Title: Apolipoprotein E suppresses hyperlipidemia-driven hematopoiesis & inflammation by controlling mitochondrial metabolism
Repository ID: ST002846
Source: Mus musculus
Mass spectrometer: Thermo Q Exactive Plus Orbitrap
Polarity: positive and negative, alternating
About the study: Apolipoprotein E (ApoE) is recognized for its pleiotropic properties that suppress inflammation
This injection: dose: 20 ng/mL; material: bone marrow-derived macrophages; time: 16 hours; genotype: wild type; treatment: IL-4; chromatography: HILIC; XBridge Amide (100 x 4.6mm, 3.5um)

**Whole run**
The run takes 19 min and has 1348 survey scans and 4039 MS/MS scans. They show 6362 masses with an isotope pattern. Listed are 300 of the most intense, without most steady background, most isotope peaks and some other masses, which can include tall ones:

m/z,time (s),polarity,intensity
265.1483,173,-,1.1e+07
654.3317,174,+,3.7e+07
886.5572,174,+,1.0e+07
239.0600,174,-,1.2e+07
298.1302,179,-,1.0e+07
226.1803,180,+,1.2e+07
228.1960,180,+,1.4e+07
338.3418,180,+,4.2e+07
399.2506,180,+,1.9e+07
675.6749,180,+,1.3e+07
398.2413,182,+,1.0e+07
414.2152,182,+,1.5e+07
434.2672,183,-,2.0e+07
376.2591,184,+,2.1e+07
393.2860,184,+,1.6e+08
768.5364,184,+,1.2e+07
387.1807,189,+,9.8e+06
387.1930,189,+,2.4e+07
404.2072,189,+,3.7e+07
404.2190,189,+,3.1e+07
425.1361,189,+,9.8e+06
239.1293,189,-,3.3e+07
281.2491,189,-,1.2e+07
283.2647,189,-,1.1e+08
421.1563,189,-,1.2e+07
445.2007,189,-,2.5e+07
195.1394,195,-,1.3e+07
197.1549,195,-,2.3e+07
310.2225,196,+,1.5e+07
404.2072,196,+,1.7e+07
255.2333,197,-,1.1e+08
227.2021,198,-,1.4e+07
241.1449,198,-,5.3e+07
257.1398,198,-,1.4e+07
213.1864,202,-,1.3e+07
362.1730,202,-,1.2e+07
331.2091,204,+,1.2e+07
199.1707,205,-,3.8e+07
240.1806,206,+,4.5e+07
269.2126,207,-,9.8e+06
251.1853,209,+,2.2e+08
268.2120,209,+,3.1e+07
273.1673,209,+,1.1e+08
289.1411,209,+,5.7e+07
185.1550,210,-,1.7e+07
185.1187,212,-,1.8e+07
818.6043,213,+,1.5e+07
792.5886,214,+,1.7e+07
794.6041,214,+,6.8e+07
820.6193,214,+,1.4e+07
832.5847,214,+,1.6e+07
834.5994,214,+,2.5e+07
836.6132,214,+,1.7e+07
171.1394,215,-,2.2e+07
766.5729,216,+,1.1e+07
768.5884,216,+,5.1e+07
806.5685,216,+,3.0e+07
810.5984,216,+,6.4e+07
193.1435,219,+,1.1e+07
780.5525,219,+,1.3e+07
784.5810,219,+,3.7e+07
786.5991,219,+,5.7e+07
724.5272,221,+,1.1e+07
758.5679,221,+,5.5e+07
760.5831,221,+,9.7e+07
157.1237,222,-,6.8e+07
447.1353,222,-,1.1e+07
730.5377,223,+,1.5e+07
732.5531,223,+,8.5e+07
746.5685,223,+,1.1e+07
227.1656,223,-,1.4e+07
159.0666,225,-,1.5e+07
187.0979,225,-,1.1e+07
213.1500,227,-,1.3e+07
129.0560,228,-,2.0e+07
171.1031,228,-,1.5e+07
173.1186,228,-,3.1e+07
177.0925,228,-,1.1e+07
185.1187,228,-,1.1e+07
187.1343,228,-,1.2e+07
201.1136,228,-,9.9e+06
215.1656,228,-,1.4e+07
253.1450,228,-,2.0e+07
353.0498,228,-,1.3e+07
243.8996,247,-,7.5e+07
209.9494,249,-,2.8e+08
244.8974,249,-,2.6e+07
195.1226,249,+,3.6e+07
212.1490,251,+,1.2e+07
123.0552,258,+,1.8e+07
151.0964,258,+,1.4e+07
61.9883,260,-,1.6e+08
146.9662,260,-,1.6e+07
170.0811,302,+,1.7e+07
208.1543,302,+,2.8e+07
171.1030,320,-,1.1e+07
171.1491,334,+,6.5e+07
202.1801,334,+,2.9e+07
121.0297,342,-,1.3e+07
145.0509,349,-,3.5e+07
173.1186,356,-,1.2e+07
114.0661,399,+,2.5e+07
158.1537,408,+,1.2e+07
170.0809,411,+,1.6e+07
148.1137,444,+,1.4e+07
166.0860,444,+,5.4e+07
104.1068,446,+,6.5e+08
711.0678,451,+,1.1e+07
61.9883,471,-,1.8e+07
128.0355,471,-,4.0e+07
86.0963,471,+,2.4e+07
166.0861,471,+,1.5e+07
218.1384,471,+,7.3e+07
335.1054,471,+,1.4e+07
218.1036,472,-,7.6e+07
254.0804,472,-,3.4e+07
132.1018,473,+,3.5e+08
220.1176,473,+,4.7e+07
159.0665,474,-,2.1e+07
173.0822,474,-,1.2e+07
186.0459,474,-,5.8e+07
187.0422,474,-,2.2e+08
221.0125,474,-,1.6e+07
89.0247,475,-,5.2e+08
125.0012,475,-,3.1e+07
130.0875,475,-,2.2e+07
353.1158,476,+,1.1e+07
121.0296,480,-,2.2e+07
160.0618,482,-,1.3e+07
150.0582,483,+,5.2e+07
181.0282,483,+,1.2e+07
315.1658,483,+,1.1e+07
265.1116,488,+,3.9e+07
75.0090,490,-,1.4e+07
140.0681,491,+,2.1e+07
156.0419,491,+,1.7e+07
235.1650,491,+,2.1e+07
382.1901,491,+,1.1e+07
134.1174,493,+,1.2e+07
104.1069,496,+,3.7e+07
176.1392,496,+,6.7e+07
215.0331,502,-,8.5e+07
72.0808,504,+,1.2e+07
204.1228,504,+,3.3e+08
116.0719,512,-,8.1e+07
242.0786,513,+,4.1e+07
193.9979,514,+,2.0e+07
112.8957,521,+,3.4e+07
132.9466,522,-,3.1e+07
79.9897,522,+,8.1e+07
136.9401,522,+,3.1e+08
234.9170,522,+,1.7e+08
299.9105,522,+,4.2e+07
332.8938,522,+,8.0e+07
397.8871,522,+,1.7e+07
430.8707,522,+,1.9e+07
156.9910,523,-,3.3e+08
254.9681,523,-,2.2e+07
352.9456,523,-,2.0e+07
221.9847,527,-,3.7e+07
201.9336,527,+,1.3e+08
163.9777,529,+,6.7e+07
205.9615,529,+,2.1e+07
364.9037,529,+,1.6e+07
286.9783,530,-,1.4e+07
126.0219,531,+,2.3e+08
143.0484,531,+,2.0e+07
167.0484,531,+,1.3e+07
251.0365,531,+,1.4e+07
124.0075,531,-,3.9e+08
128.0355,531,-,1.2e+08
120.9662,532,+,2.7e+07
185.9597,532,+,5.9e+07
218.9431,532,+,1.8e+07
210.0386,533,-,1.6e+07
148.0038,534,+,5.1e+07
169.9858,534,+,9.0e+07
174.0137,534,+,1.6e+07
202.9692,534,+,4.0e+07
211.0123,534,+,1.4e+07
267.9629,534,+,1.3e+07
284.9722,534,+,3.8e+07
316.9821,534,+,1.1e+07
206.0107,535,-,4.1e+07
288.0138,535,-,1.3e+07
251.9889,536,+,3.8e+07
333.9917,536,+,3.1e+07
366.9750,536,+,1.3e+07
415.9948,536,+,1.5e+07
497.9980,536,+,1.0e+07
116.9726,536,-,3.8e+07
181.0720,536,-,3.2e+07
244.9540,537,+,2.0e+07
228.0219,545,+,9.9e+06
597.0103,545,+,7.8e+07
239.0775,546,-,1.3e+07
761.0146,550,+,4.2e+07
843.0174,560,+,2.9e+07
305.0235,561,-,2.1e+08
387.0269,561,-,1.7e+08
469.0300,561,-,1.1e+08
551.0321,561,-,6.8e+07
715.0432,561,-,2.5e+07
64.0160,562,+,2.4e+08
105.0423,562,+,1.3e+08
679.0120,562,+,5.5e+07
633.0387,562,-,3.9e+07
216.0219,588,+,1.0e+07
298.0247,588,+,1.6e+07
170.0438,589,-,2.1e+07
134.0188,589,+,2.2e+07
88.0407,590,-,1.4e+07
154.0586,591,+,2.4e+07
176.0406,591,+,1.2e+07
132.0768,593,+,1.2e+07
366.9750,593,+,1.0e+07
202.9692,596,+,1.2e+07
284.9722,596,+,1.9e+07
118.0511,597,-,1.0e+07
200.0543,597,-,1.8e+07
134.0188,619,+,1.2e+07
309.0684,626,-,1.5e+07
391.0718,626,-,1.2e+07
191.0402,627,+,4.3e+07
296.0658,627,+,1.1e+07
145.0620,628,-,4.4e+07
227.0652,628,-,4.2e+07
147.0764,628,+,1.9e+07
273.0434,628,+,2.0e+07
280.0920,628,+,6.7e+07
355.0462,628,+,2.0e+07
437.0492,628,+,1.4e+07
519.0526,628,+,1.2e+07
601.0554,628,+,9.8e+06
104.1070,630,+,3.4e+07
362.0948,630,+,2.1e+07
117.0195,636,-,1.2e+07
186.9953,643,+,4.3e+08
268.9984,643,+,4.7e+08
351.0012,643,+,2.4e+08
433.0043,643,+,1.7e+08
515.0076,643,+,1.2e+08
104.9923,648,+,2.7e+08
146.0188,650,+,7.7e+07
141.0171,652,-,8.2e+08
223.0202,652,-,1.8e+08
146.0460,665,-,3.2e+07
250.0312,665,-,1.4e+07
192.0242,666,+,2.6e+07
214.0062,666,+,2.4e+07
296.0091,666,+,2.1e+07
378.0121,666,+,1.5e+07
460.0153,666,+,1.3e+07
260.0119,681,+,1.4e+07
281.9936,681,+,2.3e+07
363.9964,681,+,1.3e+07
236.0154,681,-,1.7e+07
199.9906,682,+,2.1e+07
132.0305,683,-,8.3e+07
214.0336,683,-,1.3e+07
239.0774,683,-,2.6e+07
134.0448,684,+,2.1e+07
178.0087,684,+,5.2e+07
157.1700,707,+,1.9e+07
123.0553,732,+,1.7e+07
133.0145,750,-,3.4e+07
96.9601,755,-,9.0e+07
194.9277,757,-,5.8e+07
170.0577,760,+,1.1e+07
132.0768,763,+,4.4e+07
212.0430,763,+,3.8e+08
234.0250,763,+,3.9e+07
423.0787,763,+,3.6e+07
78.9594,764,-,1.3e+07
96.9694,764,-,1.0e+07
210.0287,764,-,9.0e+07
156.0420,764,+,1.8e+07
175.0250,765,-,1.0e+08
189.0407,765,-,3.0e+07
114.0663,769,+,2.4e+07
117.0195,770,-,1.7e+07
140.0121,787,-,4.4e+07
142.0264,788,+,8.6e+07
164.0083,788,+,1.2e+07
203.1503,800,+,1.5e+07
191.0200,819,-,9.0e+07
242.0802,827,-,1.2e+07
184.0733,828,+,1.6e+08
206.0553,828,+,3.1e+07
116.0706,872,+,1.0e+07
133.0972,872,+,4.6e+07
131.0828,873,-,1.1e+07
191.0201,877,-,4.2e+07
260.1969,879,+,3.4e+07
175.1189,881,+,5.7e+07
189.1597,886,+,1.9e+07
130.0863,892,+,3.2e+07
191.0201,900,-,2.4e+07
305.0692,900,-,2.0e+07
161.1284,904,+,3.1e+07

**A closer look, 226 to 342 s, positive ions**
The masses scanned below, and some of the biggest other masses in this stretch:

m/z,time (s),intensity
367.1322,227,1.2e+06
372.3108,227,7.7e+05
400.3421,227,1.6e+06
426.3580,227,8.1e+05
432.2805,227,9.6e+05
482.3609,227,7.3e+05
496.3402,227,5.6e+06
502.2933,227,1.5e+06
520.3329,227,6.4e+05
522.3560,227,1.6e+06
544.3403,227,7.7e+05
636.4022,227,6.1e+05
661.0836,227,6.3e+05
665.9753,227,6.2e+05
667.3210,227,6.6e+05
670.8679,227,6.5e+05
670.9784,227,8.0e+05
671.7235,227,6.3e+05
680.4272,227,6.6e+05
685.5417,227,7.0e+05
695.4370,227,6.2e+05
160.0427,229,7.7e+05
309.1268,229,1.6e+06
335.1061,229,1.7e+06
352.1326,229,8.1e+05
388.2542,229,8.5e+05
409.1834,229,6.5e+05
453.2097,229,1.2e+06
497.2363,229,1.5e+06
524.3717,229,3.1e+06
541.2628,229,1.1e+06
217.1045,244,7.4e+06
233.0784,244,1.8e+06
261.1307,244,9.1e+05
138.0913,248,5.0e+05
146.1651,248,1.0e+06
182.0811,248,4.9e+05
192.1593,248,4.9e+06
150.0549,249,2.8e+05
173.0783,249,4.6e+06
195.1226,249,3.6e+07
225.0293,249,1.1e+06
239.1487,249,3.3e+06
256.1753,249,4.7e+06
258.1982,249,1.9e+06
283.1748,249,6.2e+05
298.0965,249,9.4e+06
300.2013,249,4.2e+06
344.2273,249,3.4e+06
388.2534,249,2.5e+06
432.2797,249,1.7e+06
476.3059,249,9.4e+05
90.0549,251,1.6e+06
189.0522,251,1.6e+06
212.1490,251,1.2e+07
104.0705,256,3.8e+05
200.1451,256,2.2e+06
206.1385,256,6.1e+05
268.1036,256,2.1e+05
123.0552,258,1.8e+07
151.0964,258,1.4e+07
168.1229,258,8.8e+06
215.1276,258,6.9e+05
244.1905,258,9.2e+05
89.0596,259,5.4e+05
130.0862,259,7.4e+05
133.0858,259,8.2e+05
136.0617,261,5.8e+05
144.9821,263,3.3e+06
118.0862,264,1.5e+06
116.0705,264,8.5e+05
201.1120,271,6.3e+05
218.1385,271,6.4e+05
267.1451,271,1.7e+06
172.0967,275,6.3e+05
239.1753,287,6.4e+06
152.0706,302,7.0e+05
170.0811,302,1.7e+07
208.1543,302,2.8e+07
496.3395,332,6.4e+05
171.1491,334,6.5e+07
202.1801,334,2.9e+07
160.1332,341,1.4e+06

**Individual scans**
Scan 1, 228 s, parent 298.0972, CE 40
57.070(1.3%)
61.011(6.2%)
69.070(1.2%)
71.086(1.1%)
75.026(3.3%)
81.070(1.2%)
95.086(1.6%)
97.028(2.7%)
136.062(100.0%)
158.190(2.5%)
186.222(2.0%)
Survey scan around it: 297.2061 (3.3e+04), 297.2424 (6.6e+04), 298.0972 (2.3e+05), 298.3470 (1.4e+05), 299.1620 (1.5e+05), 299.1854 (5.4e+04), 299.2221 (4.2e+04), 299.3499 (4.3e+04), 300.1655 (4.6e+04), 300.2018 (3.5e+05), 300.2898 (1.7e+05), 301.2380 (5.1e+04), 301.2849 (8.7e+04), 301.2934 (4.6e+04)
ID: C11H15N5O3S, seen as [M+H]+; assigned to 5'-methylthioadenosine, CSCC1OC(n2cnc3c(N)ncnc32)C(O)C1O. Class: 5'-deoxyribonucleosides.
Candidates for C11H15N5O3S [M+H]+, with the chance of each:
  5'-methylthioadenosine, CSCC1OC(n2cnc3c(N)ncnc32)C(O)C1O (0.95)
  other (0.05)
Annotated peaks:
  61.011 = C2H5S+
  136.062 = C5H6N5+ protonated adenine

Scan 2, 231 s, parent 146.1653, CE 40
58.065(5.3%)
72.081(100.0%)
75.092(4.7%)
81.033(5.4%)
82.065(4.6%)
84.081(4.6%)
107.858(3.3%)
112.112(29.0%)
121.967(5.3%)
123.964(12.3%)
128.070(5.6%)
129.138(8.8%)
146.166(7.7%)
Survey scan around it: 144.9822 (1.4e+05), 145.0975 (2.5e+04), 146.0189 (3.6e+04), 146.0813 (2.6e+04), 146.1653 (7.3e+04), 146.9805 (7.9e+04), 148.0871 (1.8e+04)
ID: Putatively spermidine (C7H19N3, [M+H]+): NCCCCNCCCN. (Organonitrogen compounds).
Annotated peaks:
  58.065 = C3H8N+
  72.081 = C4H10N+ (*CCCCN)
  75.092 = C3H11N2+
  129.138 = C7H17N2+
  146.166 = C7H20N3+ precursor

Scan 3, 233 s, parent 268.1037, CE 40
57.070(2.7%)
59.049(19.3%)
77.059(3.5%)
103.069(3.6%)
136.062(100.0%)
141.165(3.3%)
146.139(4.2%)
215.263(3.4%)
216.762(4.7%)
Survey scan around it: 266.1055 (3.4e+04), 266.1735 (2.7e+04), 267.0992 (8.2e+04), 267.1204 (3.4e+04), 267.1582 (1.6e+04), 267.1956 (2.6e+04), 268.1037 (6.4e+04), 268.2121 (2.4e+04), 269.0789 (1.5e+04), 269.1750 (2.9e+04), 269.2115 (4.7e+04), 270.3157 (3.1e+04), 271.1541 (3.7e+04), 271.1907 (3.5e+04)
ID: The ion is C10H14N5O4+.
Candidates for C10H13N5O4 [M+H]+, with the chance of each:
  Adenosine, Nc1ncnc2c1ncn2C1OC(CO)C(O)C1O (0.30)
  2-(hydroxymethyl)-5-(2-imino-1H-purin-9-yl)oxolane-3,4-diol, N=c1nc2c(c[nH]1)ncn2C1OC(CO)C(O)C1O (0.05)
  other (0.65)
Annotated peaks:
  59.049 = C3H7O+
  136.062 = C5H6N5+

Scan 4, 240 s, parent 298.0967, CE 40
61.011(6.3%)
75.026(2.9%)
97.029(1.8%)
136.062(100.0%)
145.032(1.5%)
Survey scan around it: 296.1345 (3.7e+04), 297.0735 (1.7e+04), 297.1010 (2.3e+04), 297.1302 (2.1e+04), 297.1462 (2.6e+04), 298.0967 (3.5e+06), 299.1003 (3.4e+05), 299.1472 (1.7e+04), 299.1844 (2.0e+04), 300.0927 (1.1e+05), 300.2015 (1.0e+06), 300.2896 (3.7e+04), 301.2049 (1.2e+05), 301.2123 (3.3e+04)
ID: C11H15N5O3S, seen as [M+H]+. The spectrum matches 5'-methylthioadenosine, CSCC1OC(n2cnc3c(N)ncnc32)C(O)C1O (MSI level 2). Compound class: Nucleosides, nucleotides, and analogues / 5-deoxyribonucleosides.
Annotated peaks:
  61.011 = C2H5S+
  75.026 = C3H7S+
  97.029 = C5H5O2+
  136.062 = C5H6N5+ protonated adenine
  145.032 = C6H9O2S+

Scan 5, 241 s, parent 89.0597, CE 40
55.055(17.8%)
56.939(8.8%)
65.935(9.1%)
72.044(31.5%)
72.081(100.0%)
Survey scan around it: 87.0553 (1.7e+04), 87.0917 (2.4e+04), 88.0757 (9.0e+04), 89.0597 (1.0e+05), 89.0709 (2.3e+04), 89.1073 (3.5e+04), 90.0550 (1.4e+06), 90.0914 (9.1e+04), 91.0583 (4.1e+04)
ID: Tentative composition C4H9O2+. This scan alone may not settle the call. Some main peaks are unassigned, so the spectrum may be mixed.

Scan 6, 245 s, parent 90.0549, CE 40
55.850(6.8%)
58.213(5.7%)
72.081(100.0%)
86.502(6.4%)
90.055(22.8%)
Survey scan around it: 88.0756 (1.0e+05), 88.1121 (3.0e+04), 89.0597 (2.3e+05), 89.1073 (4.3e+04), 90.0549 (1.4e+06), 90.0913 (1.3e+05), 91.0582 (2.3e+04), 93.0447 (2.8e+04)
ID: The ion is C3H8NO2+. This scan alone may not settle the call. Some main peaks are unassigned, so the spectrum may be mixed.

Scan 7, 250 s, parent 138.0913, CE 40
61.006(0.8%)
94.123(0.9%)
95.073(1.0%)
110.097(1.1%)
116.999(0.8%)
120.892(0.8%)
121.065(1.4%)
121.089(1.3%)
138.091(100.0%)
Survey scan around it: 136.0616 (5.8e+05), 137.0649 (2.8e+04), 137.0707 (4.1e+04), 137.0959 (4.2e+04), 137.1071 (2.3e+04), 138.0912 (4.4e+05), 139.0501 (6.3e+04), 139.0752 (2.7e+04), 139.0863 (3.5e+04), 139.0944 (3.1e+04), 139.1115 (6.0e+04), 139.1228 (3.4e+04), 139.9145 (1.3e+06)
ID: Tentative composition C8H12NO+.
Candidates for C8H11NO [M+H]+, with the chance of each:
  5-(2-methylprop-1-enyl)-1,3-dihydropyrrol-2-one, CC(C)=CC1=CCC(=O)N1 (0.11)
  4-amino-2,5-dimethylcyclohexa-2,4-dien-1-one, CC1=CC(N)=C(C)CC1=O (0.07)
  other (0.82)
Annotated peaks:
  110.097 = C7H12N+
  121.065 = C8H9O+
  121.089 = C8H11N+•
  138.091 = C8H12NO+ precursor

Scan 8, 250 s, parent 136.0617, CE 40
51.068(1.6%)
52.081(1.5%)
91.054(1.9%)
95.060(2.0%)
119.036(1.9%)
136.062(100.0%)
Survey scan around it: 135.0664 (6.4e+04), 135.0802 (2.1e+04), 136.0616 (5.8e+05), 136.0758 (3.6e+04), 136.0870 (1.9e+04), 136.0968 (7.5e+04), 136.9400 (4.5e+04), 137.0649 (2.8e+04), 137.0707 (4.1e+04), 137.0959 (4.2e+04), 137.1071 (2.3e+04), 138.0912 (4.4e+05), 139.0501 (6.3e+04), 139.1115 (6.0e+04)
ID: Tentative composition C5H6N5+.

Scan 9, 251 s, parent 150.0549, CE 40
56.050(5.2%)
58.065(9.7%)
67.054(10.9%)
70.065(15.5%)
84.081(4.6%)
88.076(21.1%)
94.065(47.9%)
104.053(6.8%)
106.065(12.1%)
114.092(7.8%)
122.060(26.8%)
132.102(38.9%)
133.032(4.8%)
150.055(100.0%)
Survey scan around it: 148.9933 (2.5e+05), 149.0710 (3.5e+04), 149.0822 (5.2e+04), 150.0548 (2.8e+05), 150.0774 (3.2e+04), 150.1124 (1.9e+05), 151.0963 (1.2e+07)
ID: The ion is C8H8NO2+.

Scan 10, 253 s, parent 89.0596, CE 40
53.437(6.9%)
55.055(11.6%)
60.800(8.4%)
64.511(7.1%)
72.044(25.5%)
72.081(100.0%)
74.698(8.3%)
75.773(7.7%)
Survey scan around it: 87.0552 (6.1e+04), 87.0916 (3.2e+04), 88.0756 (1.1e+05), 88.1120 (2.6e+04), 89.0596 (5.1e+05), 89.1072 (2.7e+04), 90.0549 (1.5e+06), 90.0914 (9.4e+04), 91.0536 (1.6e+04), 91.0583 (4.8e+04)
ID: Tentative composition C4H9O2+. This scan alone may not settle the call. Some main peaks are unassigned, so the spectrum may be mixed.

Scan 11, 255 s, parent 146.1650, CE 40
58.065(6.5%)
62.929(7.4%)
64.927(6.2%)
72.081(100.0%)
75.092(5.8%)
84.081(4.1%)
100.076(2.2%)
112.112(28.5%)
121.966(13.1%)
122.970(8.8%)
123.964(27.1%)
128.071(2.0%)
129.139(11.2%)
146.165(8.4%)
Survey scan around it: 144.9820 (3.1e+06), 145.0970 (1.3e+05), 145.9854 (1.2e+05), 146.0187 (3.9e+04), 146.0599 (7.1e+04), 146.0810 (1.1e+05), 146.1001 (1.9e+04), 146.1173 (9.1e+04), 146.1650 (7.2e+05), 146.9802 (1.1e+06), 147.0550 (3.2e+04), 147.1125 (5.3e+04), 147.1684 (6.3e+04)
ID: Putatively spermidine (C7H19N3, [M+H]+): NCCCCNCCCN A positional isomer or stereoisomer could give the same spectrum. (Organonitrogen compounds).
Annotated peaks:
  58.065 = C3H8N+
  72.081 = C4H10N+ (*CCCCN)
  75.092 = C3H11N2+
  129.139 = C7H17N2+
  146.165 = C7H20N3+ precursor

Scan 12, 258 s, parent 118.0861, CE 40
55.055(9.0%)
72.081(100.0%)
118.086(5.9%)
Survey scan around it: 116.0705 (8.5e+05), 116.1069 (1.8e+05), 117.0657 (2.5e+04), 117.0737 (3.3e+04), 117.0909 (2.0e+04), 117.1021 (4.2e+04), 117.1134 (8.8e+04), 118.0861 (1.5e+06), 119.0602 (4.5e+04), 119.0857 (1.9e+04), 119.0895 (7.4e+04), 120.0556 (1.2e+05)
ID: The ion is C5H12NO2+. Class: Carboxylic acids and derivatives.
Annotated peaks:
  55.055 = C4H7+
  72.081 = C4H10N+
  118.086 = C5H12NO2+ precursor

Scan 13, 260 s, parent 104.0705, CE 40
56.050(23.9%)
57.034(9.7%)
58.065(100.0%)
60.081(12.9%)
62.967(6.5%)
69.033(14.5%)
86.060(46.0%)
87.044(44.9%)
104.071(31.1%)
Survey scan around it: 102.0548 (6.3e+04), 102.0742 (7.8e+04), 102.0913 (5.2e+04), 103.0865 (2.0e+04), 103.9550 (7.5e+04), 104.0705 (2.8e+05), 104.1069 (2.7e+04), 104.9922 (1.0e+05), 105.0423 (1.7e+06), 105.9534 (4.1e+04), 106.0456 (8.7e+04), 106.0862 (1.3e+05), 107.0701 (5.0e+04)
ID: The ion is C4H10NO2+.
Annotated peaks:
  56.050 = C3H6N+
  57.034 = C3H5O+
  58.065 = C3H8N+
  60.081 = C3H10N+
  69.033 = C4H5O+
  86.060 = C4H8NO+
  87.044 = C4H7O2+
  104.071 = C4H10NO2+ precursor

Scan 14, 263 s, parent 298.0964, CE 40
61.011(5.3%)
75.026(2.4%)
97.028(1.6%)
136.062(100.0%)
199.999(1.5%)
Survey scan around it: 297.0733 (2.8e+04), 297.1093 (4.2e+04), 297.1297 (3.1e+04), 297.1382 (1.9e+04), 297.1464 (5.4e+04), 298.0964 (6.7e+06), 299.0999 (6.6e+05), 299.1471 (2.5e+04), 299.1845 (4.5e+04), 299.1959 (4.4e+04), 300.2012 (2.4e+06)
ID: C11H15N5O3S, seen as [M+H]+; assigned to 5'-methylthioadenosine, CSCC1OC(n2cnc3c(N)ncnc32)C(O)C1O. Class: 5'-deoxyribonucleosides.
Candidates for C11H15N5O3S [M+H]+, with the chance of each:
  5'-methylthioadenosine, CSCC1OC(n2cnc3c(N)ncnc32)C(O)C1O (0.96)
  other (0.04)
Annotated peaks:
  61.011 = C2H5S+
  136.062 = C5H6N5+ protonated adenine

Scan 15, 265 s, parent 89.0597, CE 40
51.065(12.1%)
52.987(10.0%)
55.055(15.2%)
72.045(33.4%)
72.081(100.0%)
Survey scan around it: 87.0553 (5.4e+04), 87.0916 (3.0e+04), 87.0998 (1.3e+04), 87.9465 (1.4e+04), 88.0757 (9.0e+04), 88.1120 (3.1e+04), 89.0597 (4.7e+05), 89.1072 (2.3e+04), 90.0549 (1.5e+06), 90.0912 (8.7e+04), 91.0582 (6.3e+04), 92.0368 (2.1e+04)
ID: Tentative composition C4H9O2+. This scan alone may not settle the call. Some main peaks are unassigned, so the spectrum may be mixed.

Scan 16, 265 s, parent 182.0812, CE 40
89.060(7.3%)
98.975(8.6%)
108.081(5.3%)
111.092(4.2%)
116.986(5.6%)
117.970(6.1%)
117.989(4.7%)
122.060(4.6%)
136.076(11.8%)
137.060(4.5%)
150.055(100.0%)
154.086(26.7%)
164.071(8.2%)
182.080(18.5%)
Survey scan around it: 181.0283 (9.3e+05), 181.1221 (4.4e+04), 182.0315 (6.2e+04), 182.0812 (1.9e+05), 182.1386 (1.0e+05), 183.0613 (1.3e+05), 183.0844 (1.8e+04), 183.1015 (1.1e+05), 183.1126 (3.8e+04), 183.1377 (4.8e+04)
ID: C9H12NO3+; most likely C9H11NO3 as [M+H]+. No structure assigned.
Annotated peaks:
  89.060 = C4H9O2+
  108.081 = C7H10N+
  122.060 = C7H8NO+
  136.076 = C8H10NO+
  137.060 = C8H9O2+
  150.055 = C8H8NO2+
  154.086 = C8H12NO2+
  164.071 = C9H10NO2+
  182.080 = C9H12NO3+ precursor

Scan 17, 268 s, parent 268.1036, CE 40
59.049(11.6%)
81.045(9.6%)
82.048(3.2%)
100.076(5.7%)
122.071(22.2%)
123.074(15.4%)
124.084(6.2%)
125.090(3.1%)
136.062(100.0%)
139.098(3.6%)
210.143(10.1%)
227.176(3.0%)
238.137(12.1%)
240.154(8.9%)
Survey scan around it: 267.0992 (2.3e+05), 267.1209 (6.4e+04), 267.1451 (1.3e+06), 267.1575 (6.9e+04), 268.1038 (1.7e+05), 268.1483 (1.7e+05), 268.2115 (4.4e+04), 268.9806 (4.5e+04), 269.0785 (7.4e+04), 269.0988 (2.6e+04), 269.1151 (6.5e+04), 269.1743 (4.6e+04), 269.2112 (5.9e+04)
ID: Tentatively Adenosine, Nc1ncnc2c1ncn2C1OC(CO)C(O)C1O or a related isomer (C10H13N5O4, [M+H]+). The spectrum may be mixed.
Candidates for C10H13N5O4 [M+H]+, with the chance of each:
  Adenosine, Nc1ncnc2c1ncn2C1OC(CO)C(O)C1O (0.21)
  other (0.79)
Annotated peaks:
  59.049 = C3H7O+
  81.045 = C4H5N2+
  100.076 = C5H10NO+
  122.071 = C6H8N3+
  136.062 = C5H6N5+

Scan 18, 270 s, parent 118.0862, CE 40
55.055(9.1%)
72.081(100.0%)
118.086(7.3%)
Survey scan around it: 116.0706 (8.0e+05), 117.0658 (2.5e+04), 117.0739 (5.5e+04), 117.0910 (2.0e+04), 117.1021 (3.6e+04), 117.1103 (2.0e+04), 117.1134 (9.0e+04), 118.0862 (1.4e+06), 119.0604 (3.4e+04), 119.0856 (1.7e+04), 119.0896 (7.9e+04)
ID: The ion is C5H12NO2+. Class: Carboxylic acids and derivatives.
Annotated peaks:
  55.055 = C4H7+
  72.081 = C4H10N+
  118.086 = C5H12NO2+ precursor

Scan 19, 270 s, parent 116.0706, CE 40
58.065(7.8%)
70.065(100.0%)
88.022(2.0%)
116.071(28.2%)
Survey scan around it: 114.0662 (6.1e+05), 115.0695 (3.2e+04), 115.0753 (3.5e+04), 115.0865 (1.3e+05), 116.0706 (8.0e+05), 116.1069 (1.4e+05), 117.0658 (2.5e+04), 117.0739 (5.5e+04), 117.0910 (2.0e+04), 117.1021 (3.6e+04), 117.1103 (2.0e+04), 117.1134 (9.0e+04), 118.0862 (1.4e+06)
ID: The ion is C5H10NO2+. Class: Carboxylic acids and derivatives.
Candidates for C5H9NO2 [M+H]+, with the chance of each:
  Proline, O=C(O)C1CCCN1 (0.34)
  Allylglycine, C=CCC(N)C(=O)O (0.04)
  other (0.62)
Annotated peaks:
  58.065 = C3H8N+
  70.065 = C4H8N+
  116.071 = C5H10NO2+ precursor

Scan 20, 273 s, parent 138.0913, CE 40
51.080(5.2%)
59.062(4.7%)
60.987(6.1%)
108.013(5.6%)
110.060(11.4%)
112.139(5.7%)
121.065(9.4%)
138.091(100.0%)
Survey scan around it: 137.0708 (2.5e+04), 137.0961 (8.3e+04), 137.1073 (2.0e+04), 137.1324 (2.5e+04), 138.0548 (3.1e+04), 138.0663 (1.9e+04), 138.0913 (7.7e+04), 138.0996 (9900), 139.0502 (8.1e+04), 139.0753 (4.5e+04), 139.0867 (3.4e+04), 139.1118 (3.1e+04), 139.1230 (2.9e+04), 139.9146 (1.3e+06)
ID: C8H12NO+; most likely C8H11NO as [M+H]+. No structure assigned. The spectrum may be mixed.

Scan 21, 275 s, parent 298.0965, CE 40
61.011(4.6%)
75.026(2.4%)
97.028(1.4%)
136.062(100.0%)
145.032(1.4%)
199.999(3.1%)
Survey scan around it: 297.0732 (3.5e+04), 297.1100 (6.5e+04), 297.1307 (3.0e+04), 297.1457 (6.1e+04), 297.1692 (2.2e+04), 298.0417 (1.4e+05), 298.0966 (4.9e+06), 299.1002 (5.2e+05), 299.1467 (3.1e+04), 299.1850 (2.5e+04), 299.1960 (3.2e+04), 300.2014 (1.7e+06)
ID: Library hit: 5'-methylthioadenosine; C11H15N5O3S; [M+H]+; CSCC1OC(n2cnc3c(N)ncnc32)C(O)C1O. Belongs to Nucleosides, nucleotides, and analogues / 5-deoxyribonucleosides.
Annotated peaks:
  61.011 = C2H5S+
  75.026 = C3H7S+
  97.028 = C5H5O2+
  136.062 = C5H6N5+ protonated adenine
  145.032 = C6H9O2S+

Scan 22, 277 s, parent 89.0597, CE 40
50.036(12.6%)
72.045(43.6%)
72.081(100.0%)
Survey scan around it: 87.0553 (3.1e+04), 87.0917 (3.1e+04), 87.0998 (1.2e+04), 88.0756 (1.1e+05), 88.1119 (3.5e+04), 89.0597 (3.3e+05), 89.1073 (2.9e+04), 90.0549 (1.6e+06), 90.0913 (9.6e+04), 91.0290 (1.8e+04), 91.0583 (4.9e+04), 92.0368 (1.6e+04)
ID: Tentative composition C4H9O2+. Some main peaks are unassigned, so the spectrum may be mixed.

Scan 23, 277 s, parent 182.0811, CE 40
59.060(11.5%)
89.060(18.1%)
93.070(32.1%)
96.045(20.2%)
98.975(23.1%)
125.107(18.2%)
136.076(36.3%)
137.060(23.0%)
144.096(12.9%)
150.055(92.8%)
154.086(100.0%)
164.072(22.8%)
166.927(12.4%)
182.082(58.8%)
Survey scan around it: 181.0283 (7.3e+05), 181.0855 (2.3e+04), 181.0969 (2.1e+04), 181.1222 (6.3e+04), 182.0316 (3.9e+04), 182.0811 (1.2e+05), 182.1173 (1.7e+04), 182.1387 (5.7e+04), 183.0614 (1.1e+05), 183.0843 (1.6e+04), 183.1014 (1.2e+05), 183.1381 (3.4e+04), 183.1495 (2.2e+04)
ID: The ion is C9H12NO3+.
Annotated peaks:
  89.060 = C4H9O2+
  93.070 = C7H9+
  96.045 = C5H6NO+
  136.076 = C8H10NO+
  137.060 = C8H9O2+
  150.055 = C8H8NO2+
  154.086 = C8H12NO2+
  164.072 = C9H10NO2+
  182.082 = C9H12NO3+ precursor

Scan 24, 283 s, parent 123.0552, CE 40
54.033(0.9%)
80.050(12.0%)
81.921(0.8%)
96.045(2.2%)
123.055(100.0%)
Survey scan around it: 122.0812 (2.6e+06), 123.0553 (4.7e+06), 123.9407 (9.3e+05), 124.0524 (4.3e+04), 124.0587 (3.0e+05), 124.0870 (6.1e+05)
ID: C6H7N2O+; most likely C6H6N2O as [M+H]+. No structure assigned.
Candidates for C6H6N2O [M+H]+, with the chance of each:
  Nicotinamide, NC(=O)c1cccnc1 (0.48)
  Isonicotinamide, NC(=O)c1ccncc1 (0.31)
  other (0.21)
Annotated peaks:
  80.050 = C5H6N+
  96.045 = C5H6NO+
  123.055 = C6H7N2O+ precursor

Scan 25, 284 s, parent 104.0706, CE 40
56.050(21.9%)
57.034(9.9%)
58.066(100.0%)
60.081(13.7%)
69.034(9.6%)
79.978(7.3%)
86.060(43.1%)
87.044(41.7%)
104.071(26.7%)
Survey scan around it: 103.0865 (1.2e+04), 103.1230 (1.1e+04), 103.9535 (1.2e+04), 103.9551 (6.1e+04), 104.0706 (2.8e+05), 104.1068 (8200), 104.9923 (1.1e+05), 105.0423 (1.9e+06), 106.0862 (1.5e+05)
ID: C4H10NO2+; most likely C4H9NO2 as [M+H]+. No structure assigned.
Annotated peaks:
  56.050 = C3H6N+
  57.034 = C3H5O+
  58.066 = C3H8N+
  60.081 = C3H10N+
  69.034 = C4H5O+
  86.060 = C4H8NO+
  87.044 = C4H7O2+
  104.071 = C4H10NO2+ precursor

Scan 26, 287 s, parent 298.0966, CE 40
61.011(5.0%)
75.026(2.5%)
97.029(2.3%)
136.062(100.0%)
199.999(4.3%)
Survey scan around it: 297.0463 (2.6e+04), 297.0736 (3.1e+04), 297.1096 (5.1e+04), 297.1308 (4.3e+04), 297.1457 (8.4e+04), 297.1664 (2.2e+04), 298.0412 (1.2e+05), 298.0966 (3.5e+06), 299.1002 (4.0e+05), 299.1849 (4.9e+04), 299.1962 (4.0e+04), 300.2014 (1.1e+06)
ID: C11H15N5O3S, seen as [M+H]+; assigned to 5'-methylthioadenosine, CSCC1OC(n2cnc3c(N)ncnc32)C(O)C1O. Class: 5'-deoxyribonucleosides.
Candidates for C11H15N5O3S [M+H]+, with the chance of each:
  5'-methylthioadenosine, CSCC1OC(n2cnc3c(N)ncnc32)C(O)C1O (0.96)
  other (0.04)
Annotated peaks:
  61.011 = C2H5S+
  136.062 = C5H6N5+ protonated adenine

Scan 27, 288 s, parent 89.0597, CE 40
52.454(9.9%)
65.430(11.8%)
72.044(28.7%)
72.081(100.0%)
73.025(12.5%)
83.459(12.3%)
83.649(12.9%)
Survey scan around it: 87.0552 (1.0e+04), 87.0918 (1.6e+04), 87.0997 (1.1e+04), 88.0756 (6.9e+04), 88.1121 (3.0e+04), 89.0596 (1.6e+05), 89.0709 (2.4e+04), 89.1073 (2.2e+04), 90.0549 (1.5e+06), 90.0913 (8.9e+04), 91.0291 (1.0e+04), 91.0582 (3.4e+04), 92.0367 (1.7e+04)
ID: Tentative composition C4H9O2+. Some main peaks are unassigned, so the spectrum may be mixed.

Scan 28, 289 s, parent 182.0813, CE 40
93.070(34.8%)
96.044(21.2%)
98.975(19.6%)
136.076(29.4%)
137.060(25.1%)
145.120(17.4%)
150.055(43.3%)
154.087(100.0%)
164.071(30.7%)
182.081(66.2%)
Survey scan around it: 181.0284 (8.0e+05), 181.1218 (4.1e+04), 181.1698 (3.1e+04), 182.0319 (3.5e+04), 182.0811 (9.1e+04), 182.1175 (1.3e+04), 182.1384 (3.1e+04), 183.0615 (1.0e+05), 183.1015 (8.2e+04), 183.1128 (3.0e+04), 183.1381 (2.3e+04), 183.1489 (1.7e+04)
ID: The ion is C9H12NO3+.
Annotated peaks:
  93.070 = C7H9+
  96.044 = C5H6NO+
  136.076 = C8H10NO+
  137.060 = C8H9O2+
  150.055 = C8H8NO2+
  154.087 = C8H12NO2+
  164.071 = C9H10NO2+
  182.081 = C9H12NO3+ precursor

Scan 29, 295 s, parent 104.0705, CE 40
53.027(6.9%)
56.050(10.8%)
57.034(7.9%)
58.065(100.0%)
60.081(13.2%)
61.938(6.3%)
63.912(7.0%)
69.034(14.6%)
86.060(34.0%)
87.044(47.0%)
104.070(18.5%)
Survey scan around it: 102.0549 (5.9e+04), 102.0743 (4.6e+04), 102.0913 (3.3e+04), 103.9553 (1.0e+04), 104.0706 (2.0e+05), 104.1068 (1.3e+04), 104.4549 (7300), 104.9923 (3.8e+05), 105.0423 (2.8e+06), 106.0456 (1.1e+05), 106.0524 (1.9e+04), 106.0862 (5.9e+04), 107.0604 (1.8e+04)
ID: C4H10NO2+; most likely C4H9NO2 as [M+H]+. No structure assigned.
Annotated peaks:
  56.050 = C3H6N+
  57.034 = C3H5O+
  58.065 = C3H8N+
  60.081 = C3H10N+
  69.034 = C4H5O+
  86.060 = C4H8NO+
  87.044 = C4H7O2+
  104.070 = C4H10NO2+ precursor

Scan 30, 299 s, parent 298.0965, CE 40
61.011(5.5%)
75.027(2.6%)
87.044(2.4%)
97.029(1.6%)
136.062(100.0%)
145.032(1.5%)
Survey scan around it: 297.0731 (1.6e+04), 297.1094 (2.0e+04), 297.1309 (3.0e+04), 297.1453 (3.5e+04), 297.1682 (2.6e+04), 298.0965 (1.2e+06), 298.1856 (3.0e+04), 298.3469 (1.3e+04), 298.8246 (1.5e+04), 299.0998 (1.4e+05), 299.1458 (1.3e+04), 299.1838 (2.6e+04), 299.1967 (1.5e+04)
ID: Putatively 5'-methylthioadenosine (C11H15N5O3S, [M+H]+): c1nc2c(N)ncnc2n1C1OC(CSC)C(O)C1O. Compound class: Nucleosides, nucleotides, and analogues > 5-deoxyribonucleosides.
Annotated peaks:
  61.011 = C2H5S+
  75.027 = C3H7S+
  97.029 = C5H5O2+
  136.062 = C5H6N5+ protonated adenine
  145.032 = C6H9O2S+

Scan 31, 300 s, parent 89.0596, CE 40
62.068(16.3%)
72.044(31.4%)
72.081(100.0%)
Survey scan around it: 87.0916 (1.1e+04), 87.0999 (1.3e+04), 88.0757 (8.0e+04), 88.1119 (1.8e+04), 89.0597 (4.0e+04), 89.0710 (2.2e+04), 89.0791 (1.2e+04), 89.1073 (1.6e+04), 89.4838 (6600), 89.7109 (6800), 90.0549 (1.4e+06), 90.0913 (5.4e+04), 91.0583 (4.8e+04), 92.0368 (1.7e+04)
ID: Tentative composition C4H9O2+. Some main peaks are unassigned, so the spectrum may be mixed. The spectrum may be mixed.

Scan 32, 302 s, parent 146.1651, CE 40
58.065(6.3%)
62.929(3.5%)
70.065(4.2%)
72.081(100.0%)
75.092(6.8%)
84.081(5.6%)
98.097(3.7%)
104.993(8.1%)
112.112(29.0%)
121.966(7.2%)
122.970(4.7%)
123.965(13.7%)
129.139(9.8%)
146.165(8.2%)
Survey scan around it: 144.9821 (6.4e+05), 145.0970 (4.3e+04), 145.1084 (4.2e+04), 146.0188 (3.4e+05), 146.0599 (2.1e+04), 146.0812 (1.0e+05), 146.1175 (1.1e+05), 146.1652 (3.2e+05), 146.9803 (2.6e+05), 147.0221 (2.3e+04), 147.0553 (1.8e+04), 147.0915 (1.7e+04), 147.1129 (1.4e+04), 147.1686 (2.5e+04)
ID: Putatively spermidine (C7H19N3, [M+H]+): C(CCCN)NCCCN. Belongs to Organic nitrogen compounds / Organonitrogen compounds.
Annotated peaks:
  58.065 = C3H8N+
  72.081 = C4H10N+ (*CCCCN)
  75.092 = C3H11N2+
  129.139 = C7H17N2+
  146.165 = C7H20N3+ precursor

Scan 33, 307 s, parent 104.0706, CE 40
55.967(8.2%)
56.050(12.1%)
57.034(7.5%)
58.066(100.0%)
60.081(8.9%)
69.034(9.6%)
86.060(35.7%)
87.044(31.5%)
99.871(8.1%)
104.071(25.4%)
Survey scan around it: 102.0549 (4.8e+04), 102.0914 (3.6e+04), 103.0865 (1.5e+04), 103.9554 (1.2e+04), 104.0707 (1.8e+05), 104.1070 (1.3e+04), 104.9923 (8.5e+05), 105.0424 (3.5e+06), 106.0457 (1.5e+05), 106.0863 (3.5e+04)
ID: C4H10NO2+; most likely C4H9NO2 as [M+H]+. No structure assigned.
Annotated peaks:
  56.050 = C3H6N+
  57.034 = C3H5O+
  58.066 = C3H8N+
  60.081 = C3H10N+
  69.034 = C4H5O+
  86.060 = C4H8NO+
  87.044 = C4H7O2+
  104.071 = C4H10NO2+ precursor

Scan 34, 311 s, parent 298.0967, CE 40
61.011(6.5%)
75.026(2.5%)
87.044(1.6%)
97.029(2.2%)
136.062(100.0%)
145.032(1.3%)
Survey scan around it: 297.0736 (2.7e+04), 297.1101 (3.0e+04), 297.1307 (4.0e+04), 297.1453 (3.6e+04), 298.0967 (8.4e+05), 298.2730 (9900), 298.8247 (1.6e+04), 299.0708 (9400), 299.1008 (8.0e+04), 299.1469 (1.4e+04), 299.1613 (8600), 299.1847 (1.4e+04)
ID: [M+H]+ of 5'-methylthioadenosine (C11H15N5O3S); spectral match. OC1C(CSC)OC(n2cnc3c(N)ncnc32)C1O. Class: Nucleosides, nucleotides, and analogues / 5-deoxyribonucleosides.
Annotated peaks:
  61.011 = C2H5S+
  75.026 = C3H7S+
  97.029 = C5H5O2+
  136.062 = C5H6N5+ protonated adenine
  145.032 = C6H9O2S+

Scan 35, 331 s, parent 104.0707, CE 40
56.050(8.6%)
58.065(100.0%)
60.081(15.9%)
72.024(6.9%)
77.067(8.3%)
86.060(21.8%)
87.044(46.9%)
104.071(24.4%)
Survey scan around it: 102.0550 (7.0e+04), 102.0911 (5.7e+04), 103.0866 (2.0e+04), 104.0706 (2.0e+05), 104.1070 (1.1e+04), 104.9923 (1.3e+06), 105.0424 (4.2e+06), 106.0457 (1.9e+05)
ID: The ion is C4H10NO2+.
Annotated peaks:
  56.050 = C3H6N+
  58.065 = C3H8N+
  60.081 = C3H10N+
  86.060 = C4H8NO+
  87.044 = C4H7O2+
  104.071 = C4H10NO2+ precursor

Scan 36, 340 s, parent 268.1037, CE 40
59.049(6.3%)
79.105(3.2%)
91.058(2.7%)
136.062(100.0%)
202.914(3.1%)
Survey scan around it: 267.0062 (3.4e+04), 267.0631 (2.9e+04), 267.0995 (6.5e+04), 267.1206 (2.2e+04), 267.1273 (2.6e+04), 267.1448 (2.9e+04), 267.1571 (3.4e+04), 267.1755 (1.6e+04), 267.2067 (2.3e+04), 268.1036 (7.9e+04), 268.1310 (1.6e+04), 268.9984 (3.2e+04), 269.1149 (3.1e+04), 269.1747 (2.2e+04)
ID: The ion is C10H14N5O4+.
Candidates for C10H13N5O4 [M+H]+, with the chance of each:
  Adenosine, Nc1ncnc2c1ncn2C1OC(CO)C(O)C1O (0.27)
  2-(hydroxymethyl)-5-(2-imino-1H-purin-9-yl)oxolane-3,4-diol, N=c1nc2c(c[nH]1)ncn2C1OC(CO)C(O)C1O (0.05)
  other (0.68)
Annotated peaks:
  59.049 = C3H7O+
  136.062 = C5H6N5+

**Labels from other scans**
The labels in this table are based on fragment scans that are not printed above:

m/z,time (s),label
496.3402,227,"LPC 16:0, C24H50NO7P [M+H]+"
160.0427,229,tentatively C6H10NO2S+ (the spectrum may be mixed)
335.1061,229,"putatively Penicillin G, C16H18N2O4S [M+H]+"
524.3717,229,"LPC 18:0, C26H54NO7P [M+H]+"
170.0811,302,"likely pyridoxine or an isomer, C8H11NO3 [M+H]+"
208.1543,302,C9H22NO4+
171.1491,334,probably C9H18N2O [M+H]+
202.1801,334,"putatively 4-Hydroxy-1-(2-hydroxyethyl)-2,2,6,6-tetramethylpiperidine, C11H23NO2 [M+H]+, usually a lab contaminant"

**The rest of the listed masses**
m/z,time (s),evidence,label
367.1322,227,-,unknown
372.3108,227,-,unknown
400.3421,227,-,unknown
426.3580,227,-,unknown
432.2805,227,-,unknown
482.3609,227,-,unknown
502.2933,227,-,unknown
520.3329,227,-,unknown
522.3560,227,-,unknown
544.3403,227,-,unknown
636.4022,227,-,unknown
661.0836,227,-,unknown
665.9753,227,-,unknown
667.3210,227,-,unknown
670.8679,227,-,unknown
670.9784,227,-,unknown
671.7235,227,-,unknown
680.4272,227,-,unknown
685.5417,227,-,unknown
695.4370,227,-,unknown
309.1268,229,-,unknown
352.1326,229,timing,probably [M+NH4]+ of the molecule that gives 335.1061 (putatively Penicillin G)
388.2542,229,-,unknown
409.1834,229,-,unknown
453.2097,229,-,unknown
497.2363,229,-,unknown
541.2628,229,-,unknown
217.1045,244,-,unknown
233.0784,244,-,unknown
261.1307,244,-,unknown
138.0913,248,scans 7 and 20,probably C8H11NO [M+H]+ (the spectrum may be mixed)
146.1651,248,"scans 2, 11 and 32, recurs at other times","putatively spermidine, C7H19N3 [M+H]+ (perhaps background, or a peak's tail)"
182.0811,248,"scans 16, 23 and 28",probably C9H11NO3 [M+H]+
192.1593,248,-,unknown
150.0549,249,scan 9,probably C8H8NO2+
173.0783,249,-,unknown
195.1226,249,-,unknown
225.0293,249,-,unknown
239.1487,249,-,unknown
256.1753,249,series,"probably an ethoxylated polymer, in a series with steps of C2H4O"
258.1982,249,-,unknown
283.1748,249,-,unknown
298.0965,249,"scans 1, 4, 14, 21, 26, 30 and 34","5'-methylthioadenosine, C11H15N5O3S [M+H]+"
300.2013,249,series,"probably an ethoxylated polymer, in a series with steps of C2H4O"
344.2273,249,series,"probably an ethoxylated polymer, in a series with steps of C2H4O"
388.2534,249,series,"probably an ethoxylated polymer, in a series with steps of C2H4O"
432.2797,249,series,"probably an ethoxylated polymer, in a series with steps of C2H4O"
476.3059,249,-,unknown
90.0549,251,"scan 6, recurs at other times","probably C3H8NO2+ (the spectrum may be mixed) (perhaps background, or a peak's tail)"
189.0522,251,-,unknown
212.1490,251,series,"probably an ethoxylated polymer, in a series with steps of C2H4O"
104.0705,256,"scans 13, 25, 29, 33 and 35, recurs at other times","probably C4H9NO2 [M+H]+ (perhaps background, or a peak's tail)"
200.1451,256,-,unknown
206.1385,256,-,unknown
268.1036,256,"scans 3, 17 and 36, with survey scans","probably an isotope peak of 266.1053, and not the ion that its scan alone suggests"
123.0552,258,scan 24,probably C6H6N2O [M+H]+
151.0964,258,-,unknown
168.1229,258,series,"probably an ethoxylated polymer, in a series with steps of C2H4O"
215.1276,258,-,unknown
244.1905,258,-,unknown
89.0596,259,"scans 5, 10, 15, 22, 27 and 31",tentatively C4H9O2+ (the spectrum may be mixed)
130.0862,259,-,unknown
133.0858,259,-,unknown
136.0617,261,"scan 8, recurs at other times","tentatively C5H6N5+ (perhaps background, or a peak's tail)"
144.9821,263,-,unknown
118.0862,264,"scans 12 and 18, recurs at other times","C5H12NO2+ (perhaps background, or a peak's tail)"
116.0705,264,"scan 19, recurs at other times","C5H10NO2+ (perhaps background, or a peak's tail)"
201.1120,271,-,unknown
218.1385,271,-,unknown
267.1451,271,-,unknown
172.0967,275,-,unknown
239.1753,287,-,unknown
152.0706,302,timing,probably [M+H-H2O]+ of the molecule that gives 170.0811 (likely pyridoxine or an isomer)
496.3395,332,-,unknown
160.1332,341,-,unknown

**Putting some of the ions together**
- At 229 s, 2 masses probably come from one molecule, putatively Penicillin G (C16H18N2O4S): 335.1061 [M+H]+ and 352.1326 [M+NH4]+.
- At 302 s, 2 masses probably come from one molecule, likely pyridoxine or an isomer (C8H11NO3): 170.0811 [M+H]+ and 152.0706 [M+H-H2O]+.